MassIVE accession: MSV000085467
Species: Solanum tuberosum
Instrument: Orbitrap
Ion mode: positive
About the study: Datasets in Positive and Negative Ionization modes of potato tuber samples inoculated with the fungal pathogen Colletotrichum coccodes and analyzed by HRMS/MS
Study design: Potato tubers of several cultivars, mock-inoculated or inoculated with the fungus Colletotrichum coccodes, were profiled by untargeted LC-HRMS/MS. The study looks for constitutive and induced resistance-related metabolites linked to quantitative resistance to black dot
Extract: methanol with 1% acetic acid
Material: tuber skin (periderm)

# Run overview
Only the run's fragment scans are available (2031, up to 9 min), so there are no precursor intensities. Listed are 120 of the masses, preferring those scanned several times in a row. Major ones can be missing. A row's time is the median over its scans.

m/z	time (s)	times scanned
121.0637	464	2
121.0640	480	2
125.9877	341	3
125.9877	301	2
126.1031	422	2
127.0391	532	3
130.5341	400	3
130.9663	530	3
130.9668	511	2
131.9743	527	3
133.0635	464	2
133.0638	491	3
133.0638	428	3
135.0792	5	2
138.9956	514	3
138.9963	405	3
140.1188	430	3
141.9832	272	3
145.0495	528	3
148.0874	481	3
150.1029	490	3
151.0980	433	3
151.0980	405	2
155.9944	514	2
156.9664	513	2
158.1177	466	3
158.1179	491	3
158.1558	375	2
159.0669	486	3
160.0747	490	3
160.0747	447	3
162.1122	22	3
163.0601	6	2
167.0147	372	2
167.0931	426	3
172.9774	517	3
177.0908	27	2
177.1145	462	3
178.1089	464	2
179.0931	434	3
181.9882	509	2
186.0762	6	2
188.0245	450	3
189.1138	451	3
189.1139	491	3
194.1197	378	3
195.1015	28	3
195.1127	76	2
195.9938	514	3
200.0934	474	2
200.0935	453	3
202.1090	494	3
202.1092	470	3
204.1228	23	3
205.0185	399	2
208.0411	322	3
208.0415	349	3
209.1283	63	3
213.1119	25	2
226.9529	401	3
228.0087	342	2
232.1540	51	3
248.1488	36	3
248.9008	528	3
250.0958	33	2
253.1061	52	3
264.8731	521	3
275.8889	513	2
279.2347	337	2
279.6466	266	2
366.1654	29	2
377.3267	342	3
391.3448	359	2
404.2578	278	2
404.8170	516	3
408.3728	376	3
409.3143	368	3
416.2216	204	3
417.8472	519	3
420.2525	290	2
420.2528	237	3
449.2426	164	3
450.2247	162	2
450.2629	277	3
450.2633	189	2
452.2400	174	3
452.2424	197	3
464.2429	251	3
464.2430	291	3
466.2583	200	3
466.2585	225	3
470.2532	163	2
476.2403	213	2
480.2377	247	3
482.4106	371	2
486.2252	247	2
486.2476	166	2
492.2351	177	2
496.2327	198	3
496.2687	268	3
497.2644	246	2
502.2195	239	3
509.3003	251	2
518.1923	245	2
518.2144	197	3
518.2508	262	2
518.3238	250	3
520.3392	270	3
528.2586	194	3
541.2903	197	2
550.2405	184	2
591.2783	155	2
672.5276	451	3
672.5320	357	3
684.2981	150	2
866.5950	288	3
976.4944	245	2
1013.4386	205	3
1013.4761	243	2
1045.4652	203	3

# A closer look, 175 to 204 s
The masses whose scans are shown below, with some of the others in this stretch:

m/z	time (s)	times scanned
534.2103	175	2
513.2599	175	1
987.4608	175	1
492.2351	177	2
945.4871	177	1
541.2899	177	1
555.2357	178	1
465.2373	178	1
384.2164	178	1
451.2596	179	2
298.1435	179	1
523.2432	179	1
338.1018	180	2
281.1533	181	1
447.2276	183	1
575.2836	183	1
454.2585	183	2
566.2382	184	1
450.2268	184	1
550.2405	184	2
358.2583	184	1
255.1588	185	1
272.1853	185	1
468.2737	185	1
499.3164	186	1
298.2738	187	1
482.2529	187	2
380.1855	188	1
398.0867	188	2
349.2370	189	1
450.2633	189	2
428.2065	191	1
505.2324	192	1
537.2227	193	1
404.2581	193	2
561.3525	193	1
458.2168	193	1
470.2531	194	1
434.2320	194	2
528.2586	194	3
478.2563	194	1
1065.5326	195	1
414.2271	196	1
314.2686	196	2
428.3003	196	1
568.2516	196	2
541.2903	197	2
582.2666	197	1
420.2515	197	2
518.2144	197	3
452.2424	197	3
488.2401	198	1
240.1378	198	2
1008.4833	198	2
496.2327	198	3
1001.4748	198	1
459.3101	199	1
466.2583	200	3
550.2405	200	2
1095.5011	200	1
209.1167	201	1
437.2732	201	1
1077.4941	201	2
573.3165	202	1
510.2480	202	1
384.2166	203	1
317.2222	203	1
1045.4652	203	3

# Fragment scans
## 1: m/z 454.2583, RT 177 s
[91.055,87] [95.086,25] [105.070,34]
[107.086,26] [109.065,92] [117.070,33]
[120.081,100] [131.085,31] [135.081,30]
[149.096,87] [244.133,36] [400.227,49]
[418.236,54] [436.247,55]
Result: Ion formula C27H36NO5+; adduct and structure open.
Fragment ions:
m/z 91.055 C7H7+
m/z 95.086 C7H11+
m/z 105.070 C8H9+
m/z 107.086 C8H11+
m/z 109.065 C7H9O+
m/z 117.070 C9H9+
m/z 120.081 C8H10N+
m/z 131.085 C10H11+
m/z 135.081 C9H11O+
m/z 149.096 C10H13O+
m/z 244.133 C15H18NO2+
m/z 400.227 C27H30NO2+ loss of 3 H2O

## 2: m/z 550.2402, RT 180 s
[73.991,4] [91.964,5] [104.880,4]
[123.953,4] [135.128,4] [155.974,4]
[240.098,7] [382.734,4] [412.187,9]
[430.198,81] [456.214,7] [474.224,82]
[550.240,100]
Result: Likely formula C29H37NO8 ([M+Na]+, ion C29H37NNaO8+).
Chance of each structure for C29H37NO8 [M+Na]+:
COC(=O)OC12C(=O)NC(Cc3ccccc3)C1C(C)C1(C)OC1C2C=CCC(C)C(=O)C(C)(O)CC=O 41%
Cytochalasin Z19, C=C1C(C)C2C(Cc3ccccc3)NC(=O)C2(OC(=O)OC)C(C=CCC(C)C(=O)C(C)(O)CC=O)C1O 9%
other 50%

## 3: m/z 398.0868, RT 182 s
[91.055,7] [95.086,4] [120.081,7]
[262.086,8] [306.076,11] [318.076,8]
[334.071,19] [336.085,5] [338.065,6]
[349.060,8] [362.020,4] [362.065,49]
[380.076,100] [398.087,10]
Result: Best ion formula, uncertain: C20H16NO8+. A better scan would help confirm this.

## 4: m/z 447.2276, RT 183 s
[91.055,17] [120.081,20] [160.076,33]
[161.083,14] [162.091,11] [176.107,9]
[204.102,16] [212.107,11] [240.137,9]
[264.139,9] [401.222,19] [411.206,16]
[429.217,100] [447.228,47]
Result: Likely formula C27H30N2O4 ([M+H]+, ion C27H31N2O4+).
Fragment ions:
m/z 91.055 C7H7+
m/z 120.081 C8H10N+
m/z 160.076 C10H10NO+
m/z 161.083 C10H11NO+•
m/z 162.091 C10H12NO+
m/z 176.107 C11H14NO+
m/z 204.102 C12H14NO2+
m/z 212.107 C14H14NO+
m/z 264.139 C18H18NO+
m/z 401.222 C26H29N2O2+ loss of CH2O2
m/z 429.217 C27H29N2O3+ loss of H2O
m/z 447.228 precursor

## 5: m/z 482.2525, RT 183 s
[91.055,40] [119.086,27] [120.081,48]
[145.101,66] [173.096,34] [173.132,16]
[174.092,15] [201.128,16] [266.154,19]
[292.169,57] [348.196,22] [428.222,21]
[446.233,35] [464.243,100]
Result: Ion formula C28H36NO6+; adduct and structure open.
Fragment ions:
m/z 91.055 C7H7+
m/z 119.086 C9H11+
m/z 120.081 C8H10N+
m/z 145.101 C11H13+
m/z 173.096 C12H13O+
m/z 174.092 C11H12NO+
m/z 201.128 C14H17O+
m/z 266.154 C18H20NO+
m/z 292.169 C20H22NO+
m/z 348.196 C23H26NO2+
m/z 428.222 C28H30NO3+ loss of 3 H2O
m/z 446.233 C28H32NO4+ loss of 2 H2O
m/z 464.243 C28H34NO5+ loss of H2O

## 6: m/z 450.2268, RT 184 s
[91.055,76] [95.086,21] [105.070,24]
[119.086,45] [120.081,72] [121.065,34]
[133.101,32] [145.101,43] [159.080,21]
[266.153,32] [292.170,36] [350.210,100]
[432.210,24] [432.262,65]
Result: Small ions: 145.101 C11H13+, 133.101 C10H13+, 121.065 C8H9O+, 120.081 C8H10N+, 119.086 C9H11+, 105.070 C8H9+, 95.086 C7H11+, 91.055 C7H7+. Possible markers: 120.081 (phenylalanine immonium), 91.055 (benzyl or tropylium).

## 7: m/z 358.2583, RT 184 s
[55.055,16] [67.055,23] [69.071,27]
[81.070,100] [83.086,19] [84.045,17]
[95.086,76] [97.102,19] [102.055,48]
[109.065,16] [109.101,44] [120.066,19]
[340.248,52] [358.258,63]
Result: Best ion formula, uncertain: C19H36NO5+.
Fragment ions:
m/z 55.055 C4H7+
m/z 67.055 C5H7+
m/z 69.071 C5H9+
m/z 81.070 C6H9+
m/z 83.086 C6H11+
m/z 84.045 C4H6NO+
m/z 95.086 C7H11+
m/z 97.102 C7H13+
m/z 102.055 C4H8NO2+
m/z 109.065 C7H9O+
m/z 109.101 C8H13+
m/z 120.066 C4H10NO3+
m/z 340.248 C19H34NO4+ loss of H2O
m/z 358.258 precursor

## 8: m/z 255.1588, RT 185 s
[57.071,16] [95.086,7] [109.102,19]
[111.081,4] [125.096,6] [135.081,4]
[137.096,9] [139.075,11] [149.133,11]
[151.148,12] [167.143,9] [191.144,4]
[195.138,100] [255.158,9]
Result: Likely formula C14H22O4 ([M+H]+, ion C14H23O4+).
Fragment ions:
m/z 57.071 C4H9+
m/z 95.086 C7H11+
m/z 109.102 C8H13+
m/z 111.081 C7H11O+
m/z 125.096 C8H13O+
m/z 135.081 C9H11O+
m/z 137.096 C9H13O+
m/z 139.075 C8H11O2+
m/z 149.133 C11H17+
m/z 151.148 C11H19+
m/z 167.143 C11H19O+ loss of C3H4O3
m/z 195.138 C12H19O2+ loss of C2H4O2
m/z 255.158 precursor

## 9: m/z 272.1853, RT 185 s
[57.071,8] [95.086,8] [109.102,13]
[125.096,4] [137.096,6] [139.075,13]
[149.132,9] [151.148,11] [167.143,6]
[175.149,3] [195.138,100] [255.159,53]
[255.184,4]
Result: Comes out with scan 8, and the two masses fit one molecule, C14H22O4, as [M+H]+ there and [M+NH4]+ here. That would make the ion C14H26NO4+.
Fragment ions:
m/z 57.071 C4H9+
m/z 95.086 C7H11+
m/z 109.102 C8H13+
m/z 125.096 C8H13O+
m/z 137.096 C9H13O+
m/z 139.075 C8H11O2+
m/z 149.132 C11H17+
m/z 151.148 C11H19+
m/z 167.143 C11H19O+
m/z 195.138 C12H19O2+ loss of C2H7NO2
m/z 255.159 C14H23O4+ loss of NH3

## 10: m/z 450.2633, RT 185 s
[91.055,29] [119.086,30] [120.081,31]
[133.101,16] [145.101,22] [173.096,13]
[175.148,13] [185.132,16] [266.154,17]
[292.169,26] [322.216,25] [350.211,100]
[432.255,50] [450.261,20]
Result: Ion formula C28H36NO4+; adduct and structure open.
Fragment ions:
m/z 91.055 C7H7+
m/z 119.086 C9H11+
m/z 120.081 C8H10N+
m/z 133.101 C10H13+
m/z 145.101 C11H13+
m/z 173.096 C12H13O+
m/z 175.148 C13H19+
m/z 185.132 C14H17+
m/z 266.154 C18H20NO+
m/z 292.169 C20H22NO+
m/z 322.216 C22H28NO+
m/z 350.211 C23H28NO2+
m/z 432.255 C28H34NO3+ loss of H2O
m/z 450.261 precursor

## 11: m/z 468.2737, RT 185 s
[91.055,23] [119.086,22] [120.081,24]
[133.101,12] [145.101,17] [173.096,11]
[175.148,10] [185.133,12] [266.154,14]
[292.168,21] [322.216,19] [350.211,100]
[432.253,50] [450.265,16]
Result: Ion formula C28H38NO5+; adduct and structure open.
Fragment ions:
m/z 91.055 C7H7+
m/z 119.086 C9H11+
m/z 120.081 C8H10N+
m/z 133.101 C10H13+
m/z 145.101 C11H13+
m/z 173.096 C12H13O+
m/z 175.148 C13H19+
m/z 185.133 C14H17+
m/z 266.154 C18H20NO+
m/z 292.168 C17H24O4+•
m/z 322.216 C19H30O4+•
m/z 350.211 C23H28NO2+
m/z 432.253 C28H34NO3+ loss of 2 H2O
m/z 450.265 C28H36NO4+ loss of H2O

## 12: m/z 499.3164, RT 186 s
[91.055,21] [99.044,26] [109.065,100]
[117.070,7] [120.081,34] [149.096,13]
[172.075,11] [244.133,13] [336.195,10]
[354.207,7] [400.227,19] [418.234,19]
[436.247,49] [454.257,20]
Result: Best ion formula, uncertain: C29H43N2O5+.
Fragment ions:
m/z 91.055 C7H7+
m/z 99.044 C5H7O2+
m/z 109.065 C7H9O+
m/z 117.070 C9H9+
m/z 120.081 C8H10N+
m/z 149.096 C10H13O+
m/z 172.075 C11H10NO+
m/z 244.133 C15H18NO2+
m/z 354.207 C22H28NO3+
m/z 400.227 C27H30NO2+

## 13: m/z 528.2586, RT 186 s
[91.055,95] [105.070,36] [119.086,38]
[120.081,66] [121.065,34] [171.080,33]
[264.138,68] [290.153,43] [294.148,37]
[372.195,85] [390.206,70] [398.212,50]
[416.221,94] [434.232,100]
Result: Likely formula C29H37NO8 ([M+H]+, ion C29H38NO8+). Class: Isoindoles and derivatives.
Chance of each structure for C29H37NO8 [M+H]+:
COC(=O)OC12C(=O)NC(Cc3ccccc3)C1C(C)C1(C)OC1C2C=CCC(C)C(=O)C(C)(O)CC=O 15%
Cytochalasin Z19, C=C1C(C)C2C(Cc3ccccc3)NC(=O)C2(OC(=O)OC)C(C=CCC(C)C(=O)C(C)(O)CC=O)C1O 6%
other 79%
Fragment ions:
m/z 91.055 C7H7+
m/z 105.070 C8H9+
m/z 119.086 C9H11+
m/z 120.081 C8H10N+
m/z 121.065 C8H9O+
m/z 171.080 C12H11O+
m/z 264.138 C18H18NO+
m/z 290.153 C17H22O4+•
m/z 294.148 C19H20NO2+
m/z 372.195 C22H28O5+•
m/z 390.206 C25H28NO3+
m/z 398.212 C27H28NO2+
m/z 416.221 C27H30NO3+
m/z 434.232 C27H32NO4+ loss of C2H6O4

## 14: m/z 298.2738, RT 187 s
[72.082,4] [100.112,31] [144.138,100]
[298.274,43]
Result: Spiroxamine, CCCN(CC)CC1COC2(CCC(C(C)(C)C)CC2)O1; C18H35NO2, [M+H]+. No standard was run.
Chance of each structure for C18H35NO2 [M+H]+:
Spiroxamine, CCCN(CC)CC1COC2(CCC(C(C)(C)C)CC2)O1 93%
other 7%
Fragment ions:
m/z 100.112 C6H14N+ (piece *CN(CC)CCC)
m/z 144.138 C8H18NO+
m/z 298.274 precursor

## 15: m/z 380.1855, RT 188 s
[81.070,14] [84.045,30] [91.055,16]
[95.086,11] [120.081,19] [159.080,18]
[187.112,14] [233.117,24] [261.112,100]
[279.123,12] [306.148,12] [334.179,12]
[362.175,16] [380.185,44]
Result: Ion formula C23H26NO4+; adduct and structure open.

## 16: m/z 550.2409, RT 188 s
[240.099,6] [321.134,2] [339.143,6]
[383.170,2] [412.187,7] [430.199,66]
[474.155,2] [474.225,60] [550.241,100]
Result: Likely formula C29H37NO8 ([M+Na]+, ion C29H37NNaO8+).
Chance of each structure for C29H37NO8 [M+Na]+:
COC(=O)OC12C(=O)NC(Cc3ccccc3)C1C(C)C1(C)OC1C2C=CCC(C)C(=O)C(C)(O)CC=O 41%
Cytochalasin Z19, C=C1C(C)C2C(Cc3ccccc3)NC(=O)C2(OC(=O)OC)C(C=CCC(C)C(=O)C(C)(O)CC=O)C1O 9%
other 50%
Fragment ions:
m/z 412.187 C22H29NaO6+•
m/z 430.199 C25H29NNaO4+
m/z 474.225 C27H33NNaO5+ loss of C2H4O3
m/z 550.241 precursor

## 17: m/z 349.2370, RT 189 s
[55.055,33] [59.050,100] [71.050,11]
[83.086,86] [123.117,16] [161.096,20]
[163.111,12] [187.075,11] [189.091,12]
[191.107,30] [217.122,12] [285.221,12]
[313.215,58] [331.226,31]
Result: Likely formula C21H32O4 ([M+H]+, ion C21H33O4+).
Fragment ions:
m/z 55.055 C4H7+
m/z 59.050 C3H7O+
m/z 71.050 C4H7O+
m/z 83.086 C6H11+
m/z 123.117 C9H15+
m/z 161.096 C11H13O+
m/z 163.111 C11H15O+
m/z 187.075 C12H11O2+
m/z 189.091 C12H13O2+
m/z 191.107 C12H15O2+
m/z 217.122 C14H17O2+
m/z 285.221 C20H29O+ loss of CH2O2 + H2O

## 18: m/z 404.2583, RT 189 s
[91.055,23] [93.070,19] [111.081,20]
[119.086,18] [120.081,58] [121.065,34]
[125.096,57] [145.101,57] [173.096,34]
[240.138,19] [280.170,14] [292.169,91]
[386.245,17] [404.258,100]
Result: Best ion formula, uncertain: C27H34NO2+.
Fragment ions:
m/z 91.055 C7H7+
m/z 93.070 C7H9+
m/z 111.081 C7H11O+
m/z 119.086 C9H11+
m/z 120.081 C8H10N+
m/z 121.065 C8H9O+
m/z 125.096 C8H13O+
m/z 145.101 C11H13+
m/z 173.096 C12H13O+
m/z 240.138 C16H18NO+
m/z 280.170 C19H22NO+
m/z 292.169 C20H22NO+
m/z 404.258 precursor

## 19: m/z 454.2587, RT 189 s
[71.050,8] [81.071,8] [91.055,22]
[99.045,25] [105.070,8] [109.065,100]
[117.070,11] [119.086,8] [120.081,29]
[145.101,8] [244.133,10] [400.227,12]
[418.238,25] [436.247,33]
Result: Ion formula C27H36NO5+; adduct and structure open.
Fragment ions:
m/z 71.050 C4H7O+
m/z 81.071 C6H9+
m/z 91.055 C7H7+
m/z 99.045 C5H7O2+
m/z 105.070 C8H9+
m/z 109.065 C7H9O+
m/z 117.070 C9H9+
m/z 119.086 C9H11+
m/z 120.081 C8H10N+
m/z 145.101 C11H13+
m/z 244.133 C15H18NO2+
m/z 400.227 C27H30NO2+ loss of 3 H2O
m/z 418.238 C27H32NO3+ loss of 2 H2O

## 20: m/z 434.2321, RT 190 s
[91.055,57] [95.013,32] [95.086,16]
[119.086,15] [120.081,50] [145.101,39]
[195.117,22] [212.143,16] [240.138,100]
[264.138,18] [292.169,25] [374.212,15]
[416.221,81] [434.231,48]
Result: Ion formula C27H32NO4+; adduct and structure open.
Chance of each structure for C27H31NO4 [M+H]+:
Asperchalasin F, CC1=CC(=O)OC1C(C)CC=CC1=C2C(=O)NC(Cc3ccccc3)C2C(C)C(C)C1=O 12%
other 88%
Fragment ions:
m/z 91.055 C7H7+
m/z 95.013 C5H3O2+
m/z 95.086 C7H11+
m/z 119.086 C9H11+
m/z 120.081 C8H10N+
m/z 145.101 C11H13+
m/z 195.117 C15H15+
m/z 212.143 C15H18N+
m/z 240.138 C16H18NO+
m/z 292.169 C17H24O4+•
m/z 374.212 C25H28NO2+ loss of C2H4O2
m/z 416.221 C27H30NO3+ loss of H2O
m/z 434.231 precursor

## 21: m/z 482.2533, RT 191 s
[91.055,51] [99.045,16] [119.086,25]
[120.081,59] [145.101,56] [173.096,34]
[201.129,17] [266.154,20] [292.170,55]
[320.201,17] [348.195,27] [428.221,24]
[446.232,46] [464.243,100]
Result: Ion formula C28H36NO6+; adduct and structure open.
Fragment ions:
m/z 91.055 C7H7+
m/z 99.045 C5H7O2+
m/z 119.086 C9H11+
m/z 120.081 C8H10N+
m/z 145.101 C11H13+
m/z 173.096 C12H13O+
m/z 201.129 C14H17O+
m/z 266.154 C18H20NO+
m/z 292.170 C20H22NO+
m/z 320.201 C22H26NO+
m/z 348.195 C23H26NO2+
m/z 428.221 C28H30NO3+ loss of 3 H2O
m/z 446.232 C28H32NO4+ loss of 2 H2O
m/z 464.243 C28H34NO5+ loss of H2O

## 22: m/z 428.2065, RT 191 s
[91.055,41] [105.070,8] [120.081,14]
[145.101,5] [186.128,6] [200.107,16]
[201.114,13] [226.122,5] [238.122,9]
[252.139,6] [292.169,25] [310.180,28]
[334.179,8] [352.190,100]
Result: Ion formula C24H30NO6+; adduct and structure open.
Fragment ions:
m/z 91.055 C7H7+
m/z 105.070 C8H9+
m/z 120.081 C8H10N+
m/z 145.101 C11H13+
m/z 186.128 C13H16N+
m/z 200.107 C13H14NO+
m/z 201.114 C13H15NO+•
m/z 226.122 C15H16NO+
m/z 238.122 C16H16NO+
m/z 252.139 C17H18NO+
m/z 292.169 C20H22NO+
m/z 310.180 C20H24NO2+
m/z 352.190 C22H26NO3+ loss of C2H4O3

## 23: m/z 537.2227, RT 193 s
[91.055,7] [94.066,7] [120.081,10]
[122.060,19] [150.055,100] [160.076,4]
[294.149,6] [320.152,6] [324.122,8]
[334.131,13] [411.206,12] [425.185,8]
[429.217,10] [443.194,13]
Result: Small ions: 122.060 C7H8NO+, 120.081 C8H10N+, 94.066 C6H8N+, 91.055 C7H7+. Tentative formulas, best first: C29H33N2O8+, score 0.33.

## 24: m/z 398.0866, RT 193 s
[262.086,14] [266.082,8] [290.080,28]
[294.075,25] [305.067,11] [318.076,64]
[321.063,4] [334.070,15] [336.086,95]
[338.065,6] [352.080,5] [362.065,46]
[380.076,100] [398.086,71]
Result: Likely formula C20H15NO8 ([M+H]+, ion C20H16NO8+).
Fragment ions:
m/z 262.086 C17H12NO2+
m/z 266.082 C16H12NO3+
m/z 305.067 C15H13O7+ loss of C5H3NO
m/z 318.076 C19H12NO4+ loss of CH4O4
m/z 334.070 C16H14O8+•
m/z 338.065 C18H12NO6+ loss of C2H4O2
m/z 362.065 C20H12NO6+ loss of 2 H2O
m/z 380.076 C20H14NO7+ loss of H2O
m/z 398.086 precursor

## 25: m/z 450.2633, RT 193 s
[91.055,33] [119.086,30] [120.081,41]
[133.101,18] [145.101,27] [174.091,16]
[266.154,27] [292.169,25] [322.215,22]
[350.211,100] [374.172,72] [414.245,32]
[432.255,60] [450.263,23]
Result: Likely formula C28H35NO4 ([M+H]+, ion C28H36NO4+).
Chance of each structure for C28H35NO4 [M+H]+:
7-deoxy-cytochalasin z7, CC1=CC2C=CCC(C)C(O)C(C)C=CC(=O)OC23C(=O)NC(Cc2ccccc2)C3C1C 11%
other 89%
Fragment ions:
m/z 91.055 C7H7+
m/z 119.086 C9H11+
m/z 120.081 C8H10N+
m/z 133.101 C10H13+
m/z 145.101 C11H13+
m/z 174.091 C11H12NO+
m/z 266.154 C18H20NO+
m/z 292.169 C20H22NO+
m/z 322.215 C19H30O4+•
m/z 350.211 C23H28NO2+
m/z 414.245 C28H32NO2+ loss of 2 H2O
m/z 432.255 C28H34NO3+ loss of H2O
m/z 450.263 precursor

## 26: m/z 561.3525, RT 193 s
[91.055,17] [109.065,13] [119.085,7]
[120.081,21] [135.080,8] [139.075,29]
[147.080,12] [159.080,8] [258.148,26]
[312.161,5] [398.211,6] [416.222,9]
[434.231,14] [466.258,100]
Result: Likely formula C31H45NO7 ([M+NH4]+, ion C31H49N2O7+).
Fragment ions:
m/z 91.055 C7H7+
m/z 109.065 C7H9O+
m/z 119.085 C9H11+
m/z 120.081 C8H10N+
m/z 135.080 C9H11O+
m/z 139.075 C8H11O2+
m/z 147.080 C10H11O+
m/z 159.080 C11H11O+
m/z 258.148 C16H20NO2+
m/z 312.161 C19H22NO3+
m/z 434.231 C24H34O7+•
m/z 466.258 C28H36NO5+

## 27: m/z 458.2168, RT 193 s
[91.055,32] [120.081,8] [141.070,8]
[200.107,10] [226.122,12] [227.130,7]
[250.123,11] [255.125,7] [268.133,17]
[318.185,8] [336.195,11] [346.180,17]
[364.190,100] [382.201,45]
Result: Likely formula C25H31NO7 ([M+H]+, ion C25H32NO7+).
Fragment ions:
m/z 91.055 C7H7+
m/z 120.081 C8H10N+
m/z 141.070 C11H9+
m/z 200.107 C13H14NO+
m/z 250.123 C17H16NO+
m/z 268.133 C17H18NO2+
m/z 318.185 C22H24NO+
m/z 336.195 C22H26NO2+
m/z 346.180 C23H24NO2+
m/z 364.190 C20H28O6+•
m/z 382.201 C23H28NO4+ loss of C2H4O3

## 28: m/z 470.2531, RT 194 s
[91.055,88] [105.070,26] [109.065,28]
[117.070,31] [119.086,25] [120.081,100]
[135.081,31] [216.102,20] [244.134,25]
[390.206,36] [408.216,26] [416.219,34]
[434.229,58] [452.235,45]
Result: Likely formula C27H35NO6 ([M+H]+, ion C27H36NO6+).
Chance of each structure for C27H35NO6 [M+H]+:
CC(CC=CC1C2OC2(C)C(C)C2C(Cc3ccccc3)NC(=O)C12O)C(=O)C(C)(O)CC=O (in silico) 12%
other 88%
Fragment ions:
m/z 91.055 C7H7+
m/z 105.070 C8H9+
m/z 109.065 C7H9O+
m/z 117.070 C9H9+
m/z 119.086 C9H11+
m/z 120.081 C8H10N+
m/z 135.081 C9H11O+
m/z 216.102 C13H14NO2+
m/z 244.134 C15H18NO2+
m/z 390.206 C25H28NO3+
m/z 408.216 C25H30NO4+ loss of C2H6O2
m/z 416.219 C24H32O6+•

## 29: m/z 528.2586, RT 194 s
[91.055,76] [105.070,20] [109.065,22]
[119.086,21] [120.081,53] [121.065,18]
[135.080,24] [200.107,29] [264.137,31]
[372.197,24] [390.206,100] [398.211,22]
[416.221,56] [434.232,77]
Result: Likely formula C29H37NO8 ([M+H]+, ion C29H38NO8+). Class: Isoindoles and derivatives.
Chance of each structure for C29H37NO8 [M+H]+:
COC(=O)OC12C(=O)NC(Cc3ccccc3)C1C(C)C1(C)OC1C2C=CCC(C)C(=O)C(C)(O)CC=O 15%
Cytochalasin Z19, C=C1C(C)C2C(Cc3ccccc3)NC(=O)C2(OC(=O)OC)C(C=CCC(C)C(=O)C(C)(O)CC=O)C1O 6%
other 79%
Fragment ions:
m/z 91.055 C7H7+
m/z 105.070 C8H9+
m/z 109.065 C7H9O+
m/z 119.086 C9H11+
m/z 120.081 C8H10N+
m/z 121.065 C8H9O+
m/z 135.080 C9H11O+
m/z 200.107 C13H14NO+
m/z 264.137 C15H20O4+•
m/z 390.206 C25H28NO3+
m/z 398.211 C27H28NO2+
m/z 434.232 C27H32NO4+ loss of C2H6O4

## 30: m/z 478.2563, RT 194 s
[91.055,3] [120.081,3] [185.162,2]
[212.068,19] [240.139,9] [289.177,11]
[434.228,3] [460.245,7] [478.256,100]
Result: Small ions: 120.081 C8H10N+, 91.055 C7H7+. Possible markers: 91.055 (benzyl or tropylium).

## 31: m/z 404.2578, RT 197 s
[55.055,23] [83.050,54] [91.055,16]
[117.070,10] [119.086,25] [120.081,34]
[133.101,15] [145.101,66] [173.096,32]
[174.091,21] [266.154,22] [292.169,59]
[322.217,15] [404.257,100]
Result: Ion formula C27H34NO2+; adduct and structure open. Possibly formed in the source.
Fragment ions:
m/z 55.055 C4H7+
m/z 83.050 C5H7O+
m/z 91.055 C7H7+
m/z 117.070 C9H9+
m/z 119.086 C9H11+
m/z 120.081 C8H10N+
m/z 133.101 C10H13+
m/z 145.101 C11H13+
m/z 173.096 C12H13O+
m/z 174.091 C11H12NO+
m/z 266.154 C18H20NO+
m/z 292.169 C20H22NO+
m/z 322.217 C22H28NO+ loss of C5H6O
m/z 404.257 precursor

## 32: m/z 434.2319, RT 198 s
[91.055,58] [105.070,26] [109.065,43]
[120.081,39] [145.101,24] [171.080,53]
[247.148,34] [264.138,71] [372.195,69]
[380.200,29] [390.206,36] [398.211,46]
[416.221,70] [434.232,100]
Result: Comes out with scan 28, and together they fit one molecule, C27H35NO6, as [M+H]+ there and [M+H-2H2O]+ here. That would make the ion C27H32NO4+.
Fragment ions:
m/z 91.055 C7H7+
m/z 105.070 C8H9+
m/z 109.065 C7H9O+
m/z 120.081 C8H10N+
m/z 145.101 C11H13+
m/z 171.080 C12H11O+
m/z 247.148 C19H19+
m/z 264.138 C18H18NO+
m/z 380.200 C27H26NO+ loss of 3 H2O
m/z 390.206 C25H28NO3+ loss of C2H4O
m/z 398.211 C27H28NO2+ loss of 2 H2O
m/z 434.232 precursor

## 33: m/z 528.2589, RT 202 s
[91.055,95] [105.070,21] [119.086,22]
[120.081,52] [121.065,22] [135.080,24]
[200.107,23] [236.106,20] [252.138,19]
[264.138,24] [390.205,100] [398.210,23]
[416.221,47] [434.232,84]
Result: Likely formula C29H37NO8 ([M+H]+, ion C29H38NO8+).
Chance of each structure for C29H37NO8 [M+H]+:
COC(=O)OC12C(=O)NC(Cc3ccccc3)C1C(C)C1(C)OC1C2C=CCC(C)C(=O)C(C)(O)CC=O 15%
Cytochalasin Z19, C=C1C(C)C2C(Cc3ccccc3)NC(=O)C2(OC(=O)OC)C(C=CCC(C)C(=O)C(C)(O)CC=O)C1O 6%
other 79%
Fragment ions:
m/z 91.055 C7H7+
m/z 105.070 C8H9+
m/z 119.086 C9H11+
m/z 120.081 C8H10N+
m/z 121.065 C8H9O+
m/z 135.080 C9H11O+
m/z 200.107 C13H14NO+
m/z 252.138 C17H18NO+
m/z 264.138 C18H18NO+
m/z 390.205 C22H30O6+•
m/z 398.210 C24H30O5+•
m/z 416.221 C24H32O6+•
m/z 434.232 C27H32NO4+ loss of C2H6O4

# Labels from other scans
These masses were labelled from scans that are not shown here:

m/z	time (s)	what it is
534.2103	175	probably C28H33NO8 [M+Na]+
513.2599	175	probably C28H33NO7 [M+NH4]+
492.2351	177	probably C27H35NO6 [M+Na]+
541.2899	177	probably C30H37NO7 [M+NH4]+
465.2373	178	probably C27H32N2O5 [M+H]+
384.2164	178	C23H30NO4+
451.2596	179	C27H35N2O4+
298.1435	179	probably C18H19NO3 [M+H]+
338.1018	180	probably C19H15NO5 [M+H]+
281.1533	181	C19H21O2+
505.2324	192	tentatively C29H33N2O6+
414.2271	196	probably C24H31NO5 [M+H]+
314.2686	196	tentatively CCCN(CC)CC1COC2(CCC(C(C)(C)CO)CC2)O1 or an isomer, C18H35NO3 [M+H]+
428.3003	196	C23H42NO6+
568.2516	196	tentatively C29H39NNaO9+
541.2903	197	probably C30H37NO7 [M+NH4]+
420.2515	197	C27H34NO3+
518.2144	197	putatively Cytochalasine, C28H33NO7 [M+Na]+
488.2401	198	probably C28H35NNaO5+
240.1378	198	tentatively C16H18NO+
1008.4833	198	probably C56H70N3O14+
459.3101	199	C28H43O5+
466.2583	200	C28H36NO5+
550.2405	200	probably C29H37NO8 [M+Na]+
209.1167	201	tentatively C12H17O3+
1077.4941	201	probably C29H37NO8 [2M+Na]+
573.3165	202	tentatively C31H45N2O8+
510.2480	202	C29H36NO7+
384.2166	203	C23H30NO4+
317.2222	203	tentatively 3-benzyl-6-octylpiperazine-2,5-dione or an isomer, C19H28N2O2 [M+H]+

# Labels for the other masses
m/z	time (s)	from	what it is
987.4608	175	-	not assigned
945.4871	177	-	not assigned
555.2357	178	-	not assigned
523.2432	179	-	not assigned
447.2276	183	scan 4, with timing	probably [M+H-H2O]+ of the molecule that gives 465.2373 (C27H32N2O5)
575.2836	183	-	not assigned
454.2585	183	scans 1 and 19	C27H36NO5+
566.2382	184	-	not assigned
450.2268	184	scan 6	not assigned
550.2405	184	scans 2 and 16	probably C29H37NO8 [M+Na]+
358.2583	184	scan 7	tentatively C19H36NO5+
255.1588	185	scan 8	probably C14H22O4 [M+H]+
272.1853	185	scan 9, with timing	probably [M+NH4]+ of the molecule that gives 255.1588 (C14H22O4)
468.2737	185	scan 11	C28H38NO5+
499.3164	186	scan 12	tentatively C29H43N2O5+
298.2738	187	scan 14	Spiroxamine, C18H35NO2 [M+H]+
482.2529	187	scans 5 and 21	C28H36NO6+
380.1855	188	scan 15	probably C23H26NO4+
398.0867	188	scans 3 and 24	probably C20H15NO8 [M+H]+
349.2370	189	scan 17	probably C21H32O4 [M+H]+
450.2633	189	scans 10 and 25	probably C28H35NO4 [M+H]+
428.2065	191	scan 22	C24H30NO6+
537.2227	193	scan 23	not assigned
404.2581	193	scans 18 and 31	tentatively C27H34NO2+
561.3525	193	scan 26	probably C31H45NO7 [M+NH4]+
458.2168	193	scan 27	probably C25H31NO7 [M+H]+
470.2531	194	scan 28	probably C27H35NO6 [M+H]+
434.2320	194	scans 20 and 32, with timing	probably [M+H-2H2O]+ of the molecule that gives 470.2531 (C27H35NO6)
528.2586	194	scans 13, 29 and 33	probably C29H37NO8 [M+H]+
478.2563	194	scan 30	not assigned
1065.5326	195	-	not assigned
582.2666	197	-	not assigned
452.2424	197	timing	probably [M+H-H2O]+ of the molecule that gives 470.2531 (C27H35NO6)
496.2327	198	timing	probably [M+H]+ of the molecule that gives 518.2144 (putatively Cytochalasine)
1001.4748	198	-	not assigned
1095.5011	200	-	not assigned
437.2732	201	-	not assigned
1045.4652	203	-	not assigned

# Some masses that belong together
- At 178 s, 2 masses probably come from one molecule, C27H32N2O5: 465.2373 [M+H]+ and 447.2276 [M+H-H2O]+.
- At 185 s, 2 masses probably come from one molecule, C14H22O4: 255.1588 [M+H]+ and 272.1853 [M+NH4]+.
- At 194 s, 3 masses probably come from one molecule, C27H35NO6: 470.2531 [M+H]+, 452.2424 [M+H-H2O]+ and 434.2320 [M+H-2H2O]+.
- At 197 s, 2 masses probably come from one molecule, putatively Cytochalasine (C28H33NO7): 518.2144 [M+Na]+ and 496.2327 [M+H]+.